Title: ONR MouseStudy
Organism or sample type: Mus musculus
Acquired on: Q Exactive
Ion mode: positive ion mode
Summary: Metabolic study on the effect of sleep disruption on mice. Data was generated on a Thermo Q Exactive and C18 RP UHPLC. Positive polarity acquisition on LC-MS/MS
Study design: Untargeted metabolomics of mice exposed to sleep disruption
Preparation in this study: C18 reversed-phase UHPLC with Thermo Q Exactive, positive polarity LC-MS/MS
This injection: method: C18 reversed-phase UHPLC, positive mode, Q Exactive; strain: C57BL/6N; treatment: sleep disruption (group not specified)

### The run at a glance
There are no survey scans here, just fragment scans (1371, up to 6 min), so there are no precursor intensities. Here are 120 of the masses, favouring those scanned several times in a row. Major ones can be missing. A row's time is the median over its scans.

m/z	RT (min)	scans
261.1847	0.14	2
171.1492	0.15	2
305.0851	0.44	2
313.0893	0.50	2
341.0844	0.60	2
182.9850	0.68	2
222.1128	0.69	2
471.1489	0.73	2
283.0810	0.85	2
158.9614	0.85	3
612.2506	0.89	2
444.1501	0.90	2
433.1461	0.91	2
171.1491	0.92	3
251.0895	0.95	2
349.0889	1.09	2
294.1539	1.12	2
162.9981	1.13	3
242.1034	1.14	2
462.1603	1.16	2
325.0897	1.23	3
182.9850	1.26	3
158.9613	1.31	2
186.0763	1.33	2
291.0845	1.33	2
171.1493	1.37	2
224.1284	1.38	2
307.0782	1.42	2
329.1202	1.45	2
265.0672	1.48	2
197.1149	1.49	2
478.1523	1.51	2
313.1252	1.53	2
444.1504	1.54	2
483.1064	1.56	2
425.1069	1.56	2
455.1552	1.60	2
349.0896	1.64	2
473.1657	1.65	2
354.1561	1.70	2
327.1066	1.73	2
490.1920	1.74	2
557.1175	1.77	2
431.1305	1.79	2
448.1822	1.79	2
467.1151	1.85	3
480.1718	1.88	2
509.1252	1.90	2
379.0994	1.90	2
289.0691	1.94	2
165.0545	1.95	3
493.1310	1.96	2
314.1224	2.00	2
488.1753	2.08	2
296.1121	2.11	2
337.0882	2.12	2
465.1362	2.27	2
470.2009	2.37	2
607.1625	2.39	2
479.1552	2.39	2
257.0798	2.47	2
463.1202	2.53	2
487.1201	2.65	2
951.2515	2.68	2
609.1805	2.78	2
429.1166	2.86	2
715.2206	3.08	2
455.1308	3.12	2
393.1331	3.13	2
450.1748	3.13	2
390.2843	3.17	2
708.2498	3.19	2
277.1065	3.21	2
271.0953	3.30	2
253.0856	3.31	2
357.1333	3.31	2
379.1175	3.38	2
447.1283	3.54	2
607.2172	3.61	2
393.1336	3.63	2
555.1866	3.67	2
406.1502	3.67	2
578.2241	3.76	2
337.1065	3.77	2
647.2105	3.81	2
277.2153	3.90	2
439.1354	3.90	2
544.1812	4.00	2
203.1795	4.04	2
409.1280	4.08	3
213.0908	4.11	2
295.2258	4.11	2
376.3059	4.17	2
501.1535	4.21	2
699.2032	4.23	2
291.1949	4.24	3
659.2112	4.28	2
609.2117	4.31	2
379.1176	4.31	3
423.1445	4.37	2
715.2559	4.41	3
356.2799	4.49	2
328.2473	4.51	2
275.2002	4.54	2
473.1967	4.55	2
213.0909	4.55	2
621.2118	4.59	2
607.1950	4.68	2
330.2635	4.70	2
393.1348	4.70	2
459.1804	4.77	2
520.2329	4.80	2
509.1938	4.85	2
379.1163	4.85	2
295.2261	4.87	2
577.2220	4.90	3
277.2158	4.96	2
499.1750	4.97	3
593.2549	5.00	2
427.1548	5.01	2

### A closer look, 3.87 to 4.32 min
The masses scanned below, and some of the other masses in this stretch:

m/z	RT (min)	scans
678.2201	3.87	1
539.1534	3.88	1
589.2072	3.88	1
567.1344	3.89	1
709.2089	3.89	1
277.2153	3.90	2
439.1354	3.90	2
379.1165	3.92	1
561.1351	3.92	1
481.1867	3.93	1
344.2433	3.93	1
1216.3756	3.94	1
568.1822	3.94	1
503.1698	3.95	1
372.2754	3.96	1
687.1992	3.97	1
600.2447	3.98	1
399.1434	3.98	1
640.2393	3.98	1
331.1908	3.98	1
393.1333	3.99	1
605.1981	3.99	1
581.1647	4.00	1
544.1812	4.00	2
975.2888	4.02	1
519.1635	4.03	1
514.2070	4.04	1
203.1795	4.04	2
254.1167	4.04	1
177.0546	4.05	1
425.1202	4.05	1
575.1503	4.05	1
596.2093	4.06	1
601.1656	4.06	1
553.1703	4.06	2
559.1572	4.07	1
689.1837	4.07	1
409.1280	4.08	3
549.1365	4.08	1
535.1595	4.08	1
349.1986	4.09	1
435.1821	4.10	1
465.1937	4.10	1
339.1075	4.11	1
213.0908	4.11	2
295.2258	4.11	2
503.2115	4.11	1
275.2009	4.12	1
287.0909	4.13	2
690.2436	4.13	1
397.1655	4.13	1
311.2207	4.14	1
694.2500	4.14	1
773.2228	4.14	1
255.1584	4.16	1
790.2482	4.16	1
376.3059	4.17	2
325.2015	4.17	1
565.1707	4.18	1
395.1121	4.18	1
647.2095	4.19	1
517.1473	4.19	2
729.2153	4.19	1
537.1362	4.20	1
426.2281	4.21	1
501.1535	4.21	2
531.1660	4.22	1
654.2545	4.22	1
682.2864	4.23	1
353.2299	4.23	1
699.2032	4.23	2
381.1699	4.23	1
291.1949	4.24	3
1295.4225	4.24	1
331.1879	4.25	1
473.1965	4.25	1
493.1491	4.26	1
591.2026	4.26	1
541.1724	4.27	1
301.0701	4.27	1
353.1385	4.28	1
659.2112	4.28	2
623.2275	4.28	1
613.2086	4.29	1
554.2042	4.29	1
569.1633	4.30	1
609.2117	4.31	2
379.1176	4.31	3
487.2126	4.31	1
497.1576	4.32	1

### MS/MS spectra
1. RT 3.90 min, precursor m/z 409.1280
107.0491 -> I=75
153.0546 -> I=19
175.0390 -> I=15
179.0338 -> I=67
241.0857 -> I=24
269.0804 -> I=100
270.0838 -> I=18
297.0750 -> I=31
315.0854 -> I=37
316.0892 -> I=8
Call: C23H21O7+; most likely C23H20O7 as [M+H]+. No structure assigned. Confidence 0.98. Class: Diarylheptanoids.
Fragment ions: 107.0491 C7H7O+ | 153.0546 C8H9O3+ | 175.0390 C10H7O3+ | 179.0338 C9H7O4+ | 241.0857 C15H13O3+ loss of C8H8O4 | 269.0804 C16H13O4+ loss of C7H8O3 | 297.0750 C17H13O5+ loss of C6H8O2 | 315.0854 C17H15O6+ loss of C6H6O
Ranked candidates for C23H20O7 [M+H]+: CC(c1ccc(O)cc1)c1c(O)cc2c(c1O)C(=O)C(O)C(c1ccc(O)cc1)O2 15% | something else 85%

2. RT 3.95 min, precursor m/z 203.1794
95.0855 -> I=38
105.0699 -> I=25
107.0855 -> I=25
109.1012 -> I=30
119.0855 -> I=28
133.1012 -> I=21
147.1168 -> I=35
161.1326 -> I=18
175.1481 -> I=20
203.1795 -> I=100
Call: The ion is C15H23+. Confidence 1.00.
Fragment ions: 95.0855 C7H11+ loss of C8H12 | 105.0699 C8H9+ loss of C7H14 | 107.0855 C8H11+ loss of C7H12 | 109.1012 C8H13+ loss of C7H10 | 119.0855 C9H11+ loss of C6H12 | 133.1012 C10H13+ loss of C5H10 | 147.1168 C11H15+ loss of C4H8 | 161.1326 C12H17+ loss of C3H6 | 175.1481 C13H19+ loss of C2H4 | 203.1795 precursor

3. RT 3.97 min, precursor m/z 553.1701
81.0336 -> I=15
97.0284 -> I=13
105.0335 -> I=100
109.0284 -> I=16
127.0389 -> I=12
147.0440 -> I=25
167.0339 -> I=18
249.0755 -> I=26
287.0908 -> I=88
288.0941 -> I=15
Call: The ion is C29H29O11+. Confidence 1.00. Class: Flavonoids.
Fragment ions: 81.0336 C5H5O+ | 97.0284 C5H5O2+ | 105.0335 C7H5O+ | 109.0284 C6H5O2+ | 127.0389 C6H7O3+ | 167.0339 C8H7O4+ | 249.0755 C13H13O5+ | 287.0908 C16H15O5+

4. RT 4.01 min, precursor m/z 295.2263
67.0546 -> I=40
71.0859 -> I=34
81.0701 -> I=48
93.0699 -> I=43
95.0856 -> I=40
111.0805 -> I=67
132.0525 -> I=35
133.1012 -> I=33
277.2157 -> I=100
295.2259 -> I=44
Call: The ion is C18H31O3+. Confidence 1.00.
Fragment ions: 67.0546 C5H7+ | 71.0859 C5H11+ | 81.0701 C6H9+ | 93.0699 C7H9+ | 95.0856 C7H11+ | 111.0805 C7H11O+ loss of C11H20O2 | 133.1012 C10H13+ loss of C8H18O3 | 277.2157 C18H29O2+ loss of H2O | 295.2259 precursor

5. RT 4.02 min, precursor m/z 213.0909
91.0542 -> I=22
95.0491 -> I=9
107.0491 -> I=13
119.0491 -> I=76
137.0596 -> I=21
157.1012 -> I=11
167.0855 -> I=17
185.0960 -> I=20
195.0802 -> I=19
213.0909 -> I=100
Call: The ion is C14H13O2+. Confidence 1.00.
Fragment ions: 91.0542 C7H7+ loss of C7H6O2 | 95.0491 C6H7O+ loss of C8H6O | 107.0491 C7H7O+ loss of C7H6O | 119.0491 C8H7O+ loss of C6H6O | 137.0596 C8H9O2+ loss of C6H4 | 157.1012 C12H13+ loss of C2O2 | 167.0855 C13H11+ loss of CH2O2 | 185.0960 C13H13O+ loss of CO | 195.0802 C14H11O+ loss of H2O | 213.0909 precursor

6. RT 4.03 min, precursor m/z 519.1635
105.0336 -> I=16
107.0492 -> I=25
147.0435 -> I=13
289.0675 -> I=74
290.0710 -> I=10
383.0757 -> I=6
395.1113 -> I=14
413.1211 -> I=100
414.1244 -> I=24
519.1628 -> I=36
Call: C27H28NaO9+; most likely C27H28O9 as [M+Na]+. No structure assigned. This ion alone may not settle the call. Confidence 0.91.
Fragment ions: 105.0336 C7H5O+ | 107.0492 C7H7O+ | 289.0675 C13H14NaO6+ | 519.1628 precursor

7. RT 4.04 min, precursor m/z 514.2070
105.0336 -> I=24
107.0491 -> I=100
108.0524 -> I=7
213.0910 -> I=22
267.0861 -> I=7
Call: Elutes with scan 6, and the two masses fit one molecule, C27H28O9, as [M+Na]+ there and [M+NH4]+ here. That would make the ion C27H32NO9+.
Fragment ions: 105.0336 C7H5O+ | 107.0491 C7H7O+ | 213.0910 C14H13O2+ | 267.0861 C13H15O6+

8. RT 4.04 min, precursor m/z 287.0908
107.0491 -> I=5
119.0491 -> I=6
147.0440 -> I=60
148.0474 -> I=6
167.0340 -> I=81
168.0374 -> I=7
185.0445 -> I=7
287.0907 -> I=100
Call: C16H14O5, seen as [M+H]+. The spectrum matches Sakuranetin, COc1cc(O)c2c(c1)OC(c1ccc(O)cc1)CC2=O (MSI level 2). (Phenylpropanoids and polyketides / Flavonoids).
Fragment ions: 107.0491 C7H7O+ loss of C9H8O4 | 119.0491 C8H7O+ loss of C8H8O4 | 167.0340 C8H7O4+ loss of C8H8O | 287.0907 precursor

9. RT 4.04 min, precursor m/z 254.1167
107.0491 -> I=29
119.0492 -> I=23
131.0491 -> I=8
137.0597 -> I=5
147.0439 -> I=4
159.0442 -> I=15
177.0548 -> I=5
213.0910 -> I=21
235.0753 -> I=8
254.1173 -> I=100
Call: Tentative composition C16H16NO2+. Confidence 0.82.
Fragment ions: 107.0491 C7H7O+ loss of C9H9NO | 119.0492 C8H7O+ loss of C8H9NO | 131.0491 C9H7O+ loss of C7H9NO | 137.0597 C8H9O2+ loss of C8H7N | 159.0442 C10H7O2+ loss of C6H9N | 213.0910 C14H13O2+ loss of C2H3N | 254.1173 precursor

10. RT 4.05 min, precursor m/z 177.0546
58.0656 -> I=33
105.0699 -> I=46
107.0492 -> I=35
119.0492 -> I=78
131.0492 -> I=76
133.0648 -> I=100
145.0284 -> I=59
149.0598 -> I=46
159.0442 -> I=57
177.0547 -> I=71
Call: The ion is C10H9O3+. Confidence 1.00.
Fragment ions: 105.0699 C8H9+ loss of C2O3 | 107.0492 C7H7O+ loss of C3H2O2 | 119.0492 C8H7O+ loss of C2H2O2 | 131.0492 C9H7O+ loss of CH2O2 | 133.0648 C9H9O+ loss of CO2 | 145.0284 C9H5O2+ loss of CH4O | 149.0598 C9H9O2+ loss of CO | 159.0442 C10H7O2+ loss of H2O | 177.0547 precursor

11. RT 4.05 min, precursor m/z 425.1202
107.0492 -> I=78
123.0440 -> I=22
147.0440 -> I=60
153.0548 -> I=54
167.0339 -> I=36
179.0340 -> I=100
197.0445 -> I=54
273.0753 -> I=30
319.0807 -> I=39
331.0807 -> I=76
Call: Tentative formulas, best first: C18H21N2O10+ 0.21.

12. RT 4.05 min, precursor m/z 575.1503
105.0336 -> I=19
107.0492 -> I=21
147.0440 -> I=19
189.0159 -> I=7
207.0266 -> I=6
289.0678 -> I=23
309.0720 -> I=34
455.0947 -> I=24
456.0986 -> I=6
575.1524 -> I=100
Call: Tentative composition C29H28NaO11+. Confidence 0.59.
Fragment ions: 105.0336 C7H5O+ | 107.0492 C7H7O+ | 189.0159 C8H6NaO4+ | 207.0266 C8H8NaO5+ | 289.0678 C13H14NaO6+ | 575.1524 precursor

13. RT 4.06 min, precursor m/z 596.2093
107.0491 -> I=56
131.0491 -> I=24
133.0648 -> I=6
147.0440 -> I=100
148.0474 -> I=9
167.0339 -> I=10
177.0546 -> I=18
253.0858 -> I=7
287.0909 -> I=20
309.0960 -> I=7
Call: C31H34NO11+; most likely C31H30O11 as [M+NH4]+. No structure assigned. Confidence 0.97.
Fragment ions: 107.0491 C7H7O+ | 131.0491 C9H7O+ | 133.0648 C9H9O+ | 167.0339 C8H7O4+ | 177.0546 C10H9O3+ | 253.0858 C16H13O3+ | 287.0909 C16H15O5+ | 309.0960 C15H17O7+

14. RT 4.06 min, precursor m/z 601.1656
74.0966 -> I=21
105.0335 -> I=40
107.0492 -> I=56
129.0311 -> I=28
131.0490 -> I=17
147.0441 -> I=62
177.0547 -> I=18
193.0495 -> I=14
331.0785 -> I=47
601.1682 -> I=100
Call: Comes out with scan 13, and together they fit one molecule, C31H30O11, as [M+NH4]+ there and [M+Na]+ here. So this ion is probably C31H30NaO11+.
Fragment ions: 105.0335 C7H5O+ | 107.0492 C7H7O+ | 129.0311 C7H6NaO+ | 131.0490 C9H7O+ | 177.0547 C10H9O3+ | 193.0495 C10H9O4+ | 331.0785 C15H16NaO7+ | 601.1682 precursor

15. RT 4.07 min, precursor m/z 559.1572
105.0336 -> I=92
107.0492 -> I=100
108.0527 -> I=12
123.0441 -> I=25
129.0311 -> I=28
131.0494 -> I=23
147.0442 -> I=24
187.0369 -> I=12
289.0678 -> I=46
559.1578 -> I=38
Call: Tentative composition C29H28NaO10+. Confidence 0.51.
Fragment ions: 105.0336 C7H5O+ | 107.0492 C7H7O+ | 123.0441 C7H7O2+ | 129.0311 C7H6NaO+ | 131.0494 C9H7O+ | 187.0369 C9H8NaO3+ | 289.0678 C13H14NaO6+ | 559.1578 precursor

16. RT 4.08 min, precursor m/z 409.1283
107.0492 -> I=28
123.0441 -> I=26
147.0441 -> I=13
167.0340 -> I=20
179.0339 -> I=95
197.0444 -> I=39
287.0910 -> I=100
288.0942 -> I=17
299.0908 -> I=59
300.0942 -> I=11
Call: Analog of 1-[3-[(2,3-dihydroxyphenyl)methyl]-2,4-dihydroxy-6-methoxyphenyl]-3-phenylprop-2-en-1-one (COc1cc(O)c(Cc2cccc(O)c2O)c(O)c1C(=O)C=Cc1ccccc1); mass difference +15.9949, +O. So [M+H]+ of C23H20O7. Suggests an extra oxygen (hydroxylated or oxidized form). Treat the relationship as a lead only.
Fragment ions: 107.0492 C7H7O+ | 123.0441 C7H7O2+ | 167.0340 C8H7O4+ | 179.0339 C9H7O4+ | 197.0444 C9H9O5+ | 287.0910 C16H15O5+ loss of C7H6O2 | 299.0908 C17H15O5+ loss of C6H6O2

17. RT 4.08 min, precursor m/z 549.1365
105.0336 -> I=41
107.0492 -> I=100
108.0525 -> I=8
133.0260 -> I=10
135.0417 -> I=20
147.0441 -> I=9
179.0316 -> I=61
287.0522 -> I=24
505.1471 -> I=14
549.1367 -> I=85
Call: Tentative composition C27H26NaO11+. Confidence 0.64.
Fragment ions: 105.0336 C7H5O+ | 107.0492 C7H7O+ | 133.0260 C6H6NaO2+ | 135.0417 C6H8NaO2+ | 179.0316 C7H8NaO4+ | 287.0522 C13H12NaO6+ | 505.1471 C26H26NaO9+ loss of CO2 | 549.1367 precursor

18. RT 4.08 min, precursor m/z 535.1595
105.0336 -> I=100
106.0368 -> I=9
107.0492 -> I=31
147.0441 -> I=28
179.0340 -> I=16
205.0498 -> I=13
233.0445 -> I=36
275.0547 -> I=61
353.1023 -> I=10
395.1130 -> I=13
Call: Tentative composition C29H27O10+. Confidence 0.61.
Fragment ions: 105.0336 C7H5O+ | 107.0492 C7H7O+ | 179.0340 C9H7O4+ | 205.0498 C11H9O4+ | 233.0445 C12H9O5+ | 275.0547 C14H11O6+ | 353.1023 C20H17O6+ loss of C9H10O4 | 395.1130 C22H19O7+ loss of C7H8O3

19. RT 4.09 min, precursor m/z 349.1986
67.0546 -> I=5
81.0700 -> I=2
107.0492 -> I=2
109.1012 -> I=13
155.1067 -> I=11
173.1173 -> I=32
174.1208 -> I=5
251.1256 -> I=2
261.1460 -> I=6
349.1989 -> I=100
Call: Tentative composition C20H29O5+. A better scan would help confirm this. Confidence 0.78.
Fragment ions: 67.0546 C5H7+ | 81.0700 C6H9+ | 107.0492 C7H7O+ | 109.1012 C8H13+ | 155.1067 C9H15O2+ loss of C11H14O3 | 173.1173 C9H17O3+ loss of C11H12O2 | 349.1989 precursor

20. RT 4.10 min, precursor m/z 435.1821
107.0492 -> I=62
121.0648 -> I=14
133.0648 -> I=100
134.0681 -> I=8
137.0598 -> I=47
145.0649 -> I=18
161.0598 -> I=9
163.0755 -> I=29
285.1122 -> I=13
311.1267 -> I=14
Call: Tentative formulas, best first: C26H27O6+ 0.46. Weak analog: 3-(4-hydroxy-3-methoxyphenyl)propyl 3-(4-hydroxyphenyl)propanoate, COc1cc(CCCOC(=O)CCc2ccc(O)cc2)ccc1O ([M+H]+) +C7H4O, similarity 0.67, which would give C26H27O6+.

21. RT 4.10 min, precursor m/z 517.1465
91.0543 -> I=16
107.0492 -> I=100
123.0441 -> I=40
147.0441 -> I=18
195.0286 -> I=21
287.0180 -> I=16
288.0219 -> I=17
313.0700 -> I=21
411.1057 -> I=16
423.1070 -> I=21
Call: Tentative composition C29H25O9+. A better scan would help confirm this. Confidence 0.58.
Fragment ions: 91.0543 C7H7+ | 107.0492 C7H7O+ | 123.0441 C7H7O2+ | 195.0286 C9H7O5+ | 313.0700 C17H13O6+ | 411.1057 C22H19O8+ loss of C7H6O | 423.1070 C23H19O8+ loss of C6H6O
Ranked candidates for C29H24O9 [M+H]+: O=C1c2c(O)c(Cc3ccc(O)cc3)c(O)c(Cc3ccc(O)cc3)c2OC(c2ccc(O)c(O)c2)C1O 35% | something else 65%

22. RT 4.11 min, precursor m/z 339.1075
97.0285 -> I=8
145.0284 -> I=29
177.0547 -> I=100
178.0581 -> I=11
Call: [M+H-H2O]+ of C16H20O9; a weak lead is HY-N2723, COc1cc(C=CC(=O)OCC2OC(O)C(O)C(O)C2O)ccc1O or something close to it. Confidence 0.51. Class: Cinnamic acids and derivatives.
Fragment ions: 97.0285 C5H5O2+ | 145.0284 C9H5O2+ loss of C7H14O6 | 177.0547 C10H9O3+ loss of C6H10O5
Ranked candidates for C16H20O9 [M+H-H2O]+: HY-N2723, COc1cc(C=CC(=O)OCC2OC(O)C(O)C(O)C2O)ccc1O 19% | Feruloyl Hexoside, COc1cc(C=CC(=O)OC2OC(CO)C(O)C(O)C2O)ccc1O 14% | something else 67%

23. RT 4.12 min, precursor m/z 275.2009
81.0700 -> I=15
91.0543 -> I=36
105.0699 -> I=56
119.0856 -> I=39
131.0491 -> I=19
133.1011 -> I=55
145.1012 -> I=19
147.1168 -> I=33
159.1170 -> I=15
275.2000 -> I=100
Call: The ion is C18H27O2+. Confidence 1.00. Class: Fatty Acyls.
Fragment ions: 81.0700 C6H9+ loss of C12H18O2 | 91.0543 C7H7+ loss of C11H20O2 | 105.0699 C8H9+ loss of C10H18O2 | 119.0856 C9H11+ loss of C9H16O2 | 131.0491 C9H7O+ loss of C9H20O | 133.1011 C10H13+ loss of C8H14O2 | 145.1012 C11H13+ loss of C7H14O2 | 147.1168 C11H15+ loss of C7H12O2 | 159.1170 C12H15+ loss of C6H12O2 | 275.2000 precursor

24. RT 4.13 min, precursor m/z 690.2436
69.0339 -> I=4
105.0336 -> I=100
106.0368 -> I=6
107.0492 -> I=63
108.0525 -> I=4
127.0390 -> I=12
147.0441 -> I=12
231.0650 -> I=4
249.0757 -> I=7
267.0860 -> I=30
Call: [M+NH4]+ of C33H36O15; a weak lead is O=C(OCC1OC(Oc2ccccc2C(=O)OCc2ccccc2OC2OC(CO)C(O)C(O)C2O)C(O)C(O)C1O)c1ccccc1 or something close to it. Confidence 0.51.
Fragment ions: 69.0339 C4H5O+ | 105.0336 C7H5O+ | 107.0492 C7H7O+ | 127.0390 C6H7O3+ | 231.0650 C13H11O4+ | 249.0757 C13H13O5+ | 267.0860 C13H15O6+

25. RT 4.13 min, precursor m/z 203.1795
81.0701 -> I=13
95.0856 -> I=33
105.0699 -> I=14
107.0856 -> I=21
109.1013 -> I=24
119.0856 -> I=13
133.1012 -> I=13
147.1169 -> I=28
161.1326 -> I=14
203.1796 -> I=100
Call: The ion is C15H23+. Confidence 1.00.
Fragment ions: 81.0701 C6H9+ loss of C9H14 | 95.0856 C7H11+ loss of C8H12 | 105.0699 C8H9+ loss of C7H14 | 107.0856 C8H11+ loss of C7H12 | 109.1013 C8H13+ loss of C7H10 | 119.0856 C9H11+ loss of C6H12 | 133.1012 C10H13+ loss of C5H10 | 147.1169 C11H15+ loss of C4H8 | 161.1326 C12H17+ loss of C3H6 | 203.1796 precursor

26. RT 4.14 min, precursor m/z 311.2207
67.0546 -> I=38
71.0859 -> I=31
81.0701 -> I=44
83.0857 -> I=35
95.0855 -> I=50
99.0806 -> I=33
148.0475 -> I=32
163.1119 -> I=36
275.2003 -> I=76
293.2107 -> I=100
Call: The ion is C18H31O4+. Confidence 1.00.
Fragment ions: 67.0546 C5H7+ | 71.0859 C5H11+ | 81.0701 C6H9+ | 83.0857 C6H11+ | 95.0855 C7H11+ | 99.0806 C6H11O+ | 163.1119 C11H15O+ loss of C7H16O3 | 275.2003 C18H27O2+ loss of 2 H2O | 293.2107 C18H29O3+ loss of H2O

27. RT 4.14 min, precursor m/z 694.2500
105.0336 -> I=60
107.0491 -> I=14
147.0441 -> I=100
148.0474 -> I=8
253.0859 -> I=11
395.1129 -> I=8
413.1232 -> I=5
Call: C36H40NO13+; most likely C36H36O13 as [M+NH4]+. No structure assigned. A better scan would help confirm this. Confidence 0.80.
Fragment ions: 105.0336 C7H5O+ | 107.0491 C7H7O+ | 253.0859 C16H13O3+ | 395.1129 C22H19O7+ | 413.1232 C22H21O8+

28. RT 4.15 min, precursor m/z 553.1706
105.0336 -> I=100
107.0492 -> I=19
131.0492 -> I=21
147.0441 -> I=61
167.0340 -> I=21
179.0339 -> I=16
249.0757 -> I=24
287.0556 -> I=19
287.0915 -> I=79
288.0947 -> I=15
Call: C29H29O11+; most likely C29H28O11 as [M+H]+. No structure assigned. Confidence 0.97. Class: Flavonoids.
Fragment ions: 105.0336 C7H5O+ | 107.0492 C7H7O+ | 131.0492 C9H7O+ | 167.0340 C8H7O4+ | 179.0339 C9H7O4+ | 249.0757 C13H13O5+ | 287.0556 C15H11O6+ | 287.0915 C16H15O5+

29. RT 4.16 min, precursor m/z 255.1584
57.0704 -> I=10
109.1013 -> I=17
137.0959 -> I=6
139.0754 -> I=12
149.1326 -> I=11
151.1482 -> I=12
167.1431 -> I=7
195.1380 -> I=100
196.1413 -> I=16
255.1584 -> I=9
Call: The ion is C14H23O4+. Confidence 0.99.
Fragment ions: 57.0704 C4H9+ loss of C10H14O4 | 109.1013 C8H13+ loss of C6H10O4 | 137.0959 C9H13O+ loss of C5H10O3 | 139.0754 C8H11O2+ loss of C6H12O2 | 149.1326 C11H17+ loss of C3H6O4 | 151.1482 C11H19+ loss of C3H4O4 | 167.1431 C11H19O+ loss of C3H4O3 | 195.1380 C12H19O2+ loss of C2H4O2 | 255.1584 precursor

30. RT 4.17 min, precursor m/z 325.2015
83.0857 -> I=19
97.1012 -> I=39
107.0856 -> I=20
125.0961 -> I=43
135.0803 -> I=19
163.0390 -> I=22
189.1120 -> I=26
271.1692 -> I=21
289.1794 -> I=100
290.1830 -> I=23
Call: C18H29O5+; most likely C18H28O5 as [M+H]+. No structure assigned. Confidence 0.83.
Fragment ions: 83.0857 C6H11+ | 97.1012 C7H13+ | 107.0856 C8H11+ | 125.0961 C8H13O+ | 135.0803 C9H11O+ loss of C9H18O4 | 163.0390 C9H7O3+ | 189.1120 C9H17O4+ loss of C9H12O | 271.1692 C18H23O2+ loss of 3 H2O | 289.1794 C18H25O3+ loss of 2 H2O

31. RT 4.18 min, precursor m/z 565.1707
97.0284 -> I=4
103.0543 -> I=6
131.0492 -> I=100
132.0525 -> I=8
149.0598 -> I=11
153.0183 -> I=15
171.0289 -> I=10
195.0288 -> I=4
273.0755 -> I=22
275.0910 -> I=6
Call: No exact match. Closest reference: a known compound, O=C(C=Cc1ccc(O)cc1)OC1C(Oc2cc(O)c3c(c2)OC(c2ccc(O)cc2)CC3=O)OC(CO)C(O)C1O ([M+H]+ 581.1654), shifted by -15.9949 (-O). That gives C30H28O11 ([M+H]+). Reads as one oxygen fewer (a deoxy form). The link is tentative.
Fragment ions: 103.0543 C8H7+ | 131.0492 C9H7O+ | 149.0598 C9H9O2+ | 153.0183 C7H5O4+ | 171.0289 C7H7O5+ | 195.0288 C9H7O5+ | 273.0755 C15H13O5+ | 275.0910 C15H15O5+

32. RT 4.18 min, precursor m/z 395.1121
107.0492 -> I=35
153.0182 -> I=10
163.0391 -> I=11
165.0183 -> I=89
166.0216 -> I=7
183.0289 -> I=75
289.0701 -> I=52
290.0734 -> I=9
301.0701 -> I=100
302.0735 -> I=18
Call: [M+H]+ of C22H18O7; a weak lead is O=C1CC(c2ccc(O)c(O)c2)Oc2cc(O)c(Cc3ccccc3O)c(O)c21 or something close to it. Confidence 0.51. Class: Diarylheptanoids.
Fragment ions: 107.0492 C7H7O+ | 153.0182 C7H5O4+ | 163.0391 C9H7O3+ | 165.0183 C8H5O4+ | 183.0289 C8H7O5+ | 289.0701 C15H13O6+ loss of C7H6O | 301.0701 C16H13O6+ loss of C6H6O
Ranked candidates for C22H18O7 [M+H]+: O=C1CC(c2ccc(O)c(O)c2)Oc2cc(O)c(Cc3ccccc3O)c(O)c21 38% | something else 62%

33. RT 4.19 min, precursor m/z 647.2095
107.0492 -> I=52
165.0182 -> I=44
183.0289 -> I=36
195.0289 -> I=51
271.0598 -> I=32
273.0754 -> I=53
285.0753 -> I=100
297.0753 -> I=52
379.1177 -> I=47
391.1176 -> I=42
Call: Tentative formulas, best first: C28H40O15P+ 0.17.

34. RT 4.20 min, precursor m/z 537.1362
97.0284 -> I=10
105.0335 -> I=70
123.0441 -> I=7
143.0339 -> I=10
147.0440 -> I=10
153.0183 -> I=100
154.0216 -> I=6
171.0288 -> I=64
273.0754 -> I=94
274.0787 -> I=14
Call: Tentative formulas, best first: C23H25N2O13+ 0.13.

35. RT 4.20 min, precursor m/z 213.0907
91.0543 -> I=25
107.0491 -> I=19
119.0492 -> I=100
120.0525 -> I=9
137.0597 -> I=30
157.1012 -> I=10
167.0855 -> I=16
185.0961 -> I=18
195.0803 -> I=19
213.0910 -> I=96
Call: The ion is C14H13O2+. Confidence 1.00.
Fragment ions: 91.0543 C7H7+ loss of C7H6O2 | 107.0491 C7H7O+ loss of C7H6O | 119.0492 C8H7O+ loss of C6H6O | 137.0597 C8H9O2+ loss of C6H4 | 157.1012 C12H13+ loss of C2O2 | 167.0855 C13H11+ loss of CH2O2 | 185.0961 C13H13O+ loss of CO | 195.0803 C14H11O+ loss of H2O | 213.0910 precursor

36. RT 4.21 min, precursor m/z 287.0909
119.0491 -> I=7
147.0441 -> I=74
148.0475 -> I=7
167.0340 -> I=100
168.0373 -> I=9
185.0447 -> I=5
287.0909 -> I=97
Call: Sakuranetin, C16H14O5, [M+H]+, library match (level 2). SMILES COc1cc(O)c2c(c1)OC(c1ccc(O)cc1)CC2=O A positional isomer or stereoisomer could give the same spectrum.
Fragment ions: 119.0491 C8H7O+ loss of C8H8O4 | 167.0340 C8H7O4+ loss of C8H8O | 287.0909 precursor

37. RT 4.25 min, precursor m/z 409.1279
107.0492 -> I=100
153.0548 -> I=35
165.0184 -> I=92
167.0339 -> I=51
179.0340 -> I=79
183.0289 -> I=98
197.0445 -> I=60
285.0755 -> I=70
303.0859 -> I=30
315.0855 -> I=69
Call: C23H21O7+; most likely C23H20O7 as [M+H]+. No structure assigned. Confidence 0.82. Class: Diarylheptanoids.
Fragment ions: 107.0492 C7H7O+ | 153.0548 C8H9O3+ | 165.0184 C8H5O4+ | 167.0339 C8H7O4+ | 179.0340 C9H7O4+ | 183.0289 C8H7O5+ | 197.0445 C9H9O5+ | 285.0755 C16H13O5+ loss of C7H8O2 | 303.0859 C16H15O6+ loss of C7H6O | 315.0855 C17H15O6+ loss of C6H6O

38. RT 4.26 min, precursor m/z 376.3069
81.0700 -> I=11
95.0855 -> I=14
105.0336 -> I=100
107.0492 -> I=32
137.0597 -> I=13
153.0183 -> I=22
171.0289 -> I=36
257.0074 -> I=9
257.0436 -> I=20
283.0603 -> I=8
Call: Fragments with one fitting formula: 95.0855 C7H11+, 81.0700 C6H9+.

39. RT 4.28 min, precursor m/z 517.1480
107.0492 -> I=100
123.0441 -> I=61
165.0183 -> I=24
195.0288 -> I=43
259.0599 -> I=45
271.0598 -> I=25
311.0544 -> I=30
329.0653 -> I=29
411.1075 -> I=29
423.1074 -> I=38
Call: [M+H]+ of C29H24O9; best candidate, uncertain: O=C1c2c(O)c(Cc3ccc(O)cc3)c(O)c(Cc3ccc(O)cc3)c2OC(c2ccc(O)c(O)c2)C1O. Confidence 0.66.
Fragment ions: 107.0492 C7H7O+ | 123.0441 C7H7O2+ | 165.0183 C8H5O4+ | 195.0288 C9H7O5+ | 259.0599 C14H11O5+ | 271.0598 C15H11O5+ | 311.0544 C17H11O6+ | 329.0653 C17H13O7+ loss of C12H12O2 | 411.1075 C22H19O8+ loss of C7H6O | 423.1074 C23H19O8+ loss of C6H6O
Ranked candidates for C29H24O9 [M+H]+: O=C1c2c(O)c(Cc3ccc(O)cc3)c(O)c(Cc3ccc(O)cc3)c2OC(c2ccc(O)c(O)c2)C1O 66% | something else 34%

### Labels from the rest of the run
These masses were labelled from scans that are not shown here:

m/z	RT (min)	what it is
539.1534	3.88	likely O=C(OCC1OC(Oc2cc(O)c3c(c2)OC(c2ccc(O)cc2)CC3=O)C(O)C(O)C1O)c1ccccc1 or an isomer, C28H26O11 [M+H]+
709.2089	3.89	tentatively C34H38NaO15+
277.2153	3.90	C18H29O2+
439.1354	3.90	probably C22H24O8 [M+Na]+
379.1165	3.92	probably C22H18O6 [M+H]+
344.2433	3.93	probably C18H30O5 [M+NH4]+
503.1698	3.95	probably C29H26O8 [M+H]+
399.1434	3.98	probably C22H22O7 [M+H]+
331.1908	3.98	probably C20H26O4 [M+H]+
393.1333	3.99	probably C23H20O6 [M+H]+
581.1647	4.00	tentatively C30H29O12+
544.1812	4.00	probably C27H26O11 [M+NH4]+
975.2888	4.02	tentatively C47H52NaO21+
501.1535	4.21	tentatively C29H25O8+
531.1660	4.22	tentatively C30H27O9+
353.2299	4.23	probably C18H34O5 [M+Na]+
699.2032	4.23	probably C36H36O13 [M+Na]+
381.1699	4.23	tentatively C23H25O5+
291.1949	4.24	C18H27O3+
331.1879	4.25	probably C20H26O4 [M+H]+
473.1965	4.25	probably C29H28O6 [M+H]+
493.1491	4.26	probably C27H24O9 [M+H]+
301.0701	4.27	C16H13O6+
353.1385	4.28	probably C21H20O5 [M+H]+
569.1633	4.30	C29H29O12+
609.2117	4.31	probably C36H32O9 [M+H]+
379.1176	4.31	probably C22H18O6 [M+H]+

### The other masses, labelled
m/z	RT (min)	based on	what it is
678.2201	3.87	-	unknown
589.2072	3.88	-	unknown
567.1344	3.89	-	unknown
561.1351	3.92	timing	probably [M+Na]+ of the molecule that gives 539.1534 (C28H26O11)
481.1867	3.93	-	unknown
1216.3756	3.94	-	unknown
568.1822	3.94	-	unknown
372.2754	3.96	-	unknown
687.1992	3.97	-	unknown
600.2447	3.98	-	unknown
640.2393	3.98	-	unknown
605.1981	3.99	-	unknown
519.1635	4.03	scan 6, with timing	probably [M+Na]+ of the molecule that gives 514.2070 (C27H28O9)
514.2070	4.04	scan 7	probably C27H28O9 [M+NH4]+
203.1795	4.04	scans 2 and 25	C15H23+
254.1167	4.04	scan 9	tentatively C16H16NO2+
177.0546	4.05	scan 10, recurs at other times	C10H9O3+ (perhaps background, or a peak's tail)
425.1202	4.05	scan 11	unknown
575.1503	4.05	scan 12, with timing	probably [M+Na]+ of the molecule that gives 553.1703 (C29H28O11)
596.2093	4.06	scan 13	probably C31H30O11 [M+NH4]+
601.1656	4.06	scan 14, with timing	probably [M+Na]+ of the molecule that gives 596.2093 (C31H30O11)
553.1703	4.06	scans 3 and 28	probably C29H28O11 [M+H]+
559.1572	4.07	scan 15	tentatively C29H28NaO10+
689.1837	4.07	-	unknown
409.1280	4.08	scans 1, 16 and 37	probably C23H20O7 [M+H]+
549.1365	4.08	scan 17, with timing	probably [M+Na]+ of the molecule that gives 544.1812 (C27H26O11)
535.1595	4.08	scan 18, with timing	probably [M+H-H2O]+ of the molecule that gives 553.1703 (C29H28O11)
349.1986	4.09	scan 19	tentatively C20H29O5+
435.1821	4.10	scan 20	unknown
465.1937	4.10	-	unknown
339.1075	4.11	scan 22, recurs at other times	tentatively HY-N2723 or an isomer, C16H20O9 [M+H-H2O]+ (perhaps background, or a peak's tail)
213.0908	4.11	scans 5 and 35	C14H13O2+
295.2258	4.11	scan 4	C18H31O3+
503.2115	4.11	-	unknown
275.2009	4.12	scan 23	C18H27O2+
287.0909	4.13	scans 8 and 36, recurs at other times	putatively Sakuranetin, C16H14O5 [M+H]+ (perhaps background, or a peak's tail)
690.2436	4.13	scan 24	tentatively O=C(OCC1OC(Oc2ccccc2C(=O)OCc2ccccc2OC2OC(CO)C(O)C(O)C2O)C(O)C(O)C1O)c1ccccc1 or an isomer, C33H36O15 [M+NH4]+
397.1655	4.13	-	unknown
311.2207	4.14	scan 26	C18H31O4+
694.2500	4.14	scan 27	probably C36H36O13 [M+NH4]+
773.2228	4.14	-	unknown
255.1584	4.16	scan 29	C14H23O4+
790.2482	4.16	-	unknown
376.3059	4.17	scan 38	unknown
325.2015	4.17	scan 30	probably C18H28O5 [M+H]+
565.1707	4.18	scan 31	probably C30H28O11 [M+H]+
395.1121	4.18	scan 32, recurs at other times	tentatively O=C1CC(c2ccc(O)c(O)c2)Oc2cc(O)c(Cc3ccccc3O)c(O)c21 or an isomer, C22H18O7 [M+H]+ (perhaps background, or a peak's tail)
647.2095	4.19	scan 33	unknown
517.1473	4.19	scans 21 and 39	tentatively O=C1c2c(O)c(Cc3ccc(O)cc3)c(O)c(Cc3ccc(O)cc3)c2OC(c2ccc(O)c(O)c2)C1O, C29H24O9 [M+H]+
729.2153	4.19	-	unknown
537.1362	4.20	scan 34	unknown
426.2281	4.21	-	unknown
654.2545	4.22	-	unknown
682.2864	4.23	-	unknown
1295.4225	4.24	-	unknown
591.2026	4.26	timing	probably [M+H-H2O]+ of the molecule that gives 609.2117 (C36H32O9)
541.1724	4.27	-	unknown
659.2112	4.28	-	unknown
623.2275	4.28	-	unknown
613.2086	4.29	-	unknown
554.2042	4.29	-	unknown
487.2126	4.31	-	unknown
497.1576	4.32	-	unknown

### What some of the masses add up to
- At 3.88 min, 2 masses probably come from one molecule, likely O=C(OCC1OC(Oc2cc(O)c3c(c2)OC(c2ccc(O)cc2)CC3=O)C(O)C(O)C1O)c1ccccc1 or an isomer (C28H26O11): 539.1534 [M+H]+ and 561.1351 [M+Na]+.
- At 4.00 min, 2 masses probably come from one molecule, C27H26O11: 544.1812 [M+NH4]+ and 549.1365 [M+Na]+.
- At 4.04 min, 2 masses probably come from one molecule, C27H28O9: 514.2070 [M+NH4]+ and 519.1635 [M+Na]+.
- At 4.06 min, 2 masses probably come from one molecule, C31H30O11: 596.2093 [M+NH4]+ and 601.1656 [M+Na]+.
- At 4.06 min, 3 masses probably come from one molecule, C29H28O11: 553.1703 [M+H]+, 575.1503 [M+Na]+ and 535.1595 [M+H-H2O]+.
- At 4.31 min, 2 masses probably come from one molecule, C36H32O9: 609.2117 [M+H]+ and 591.2026 [M+H-H2O]+.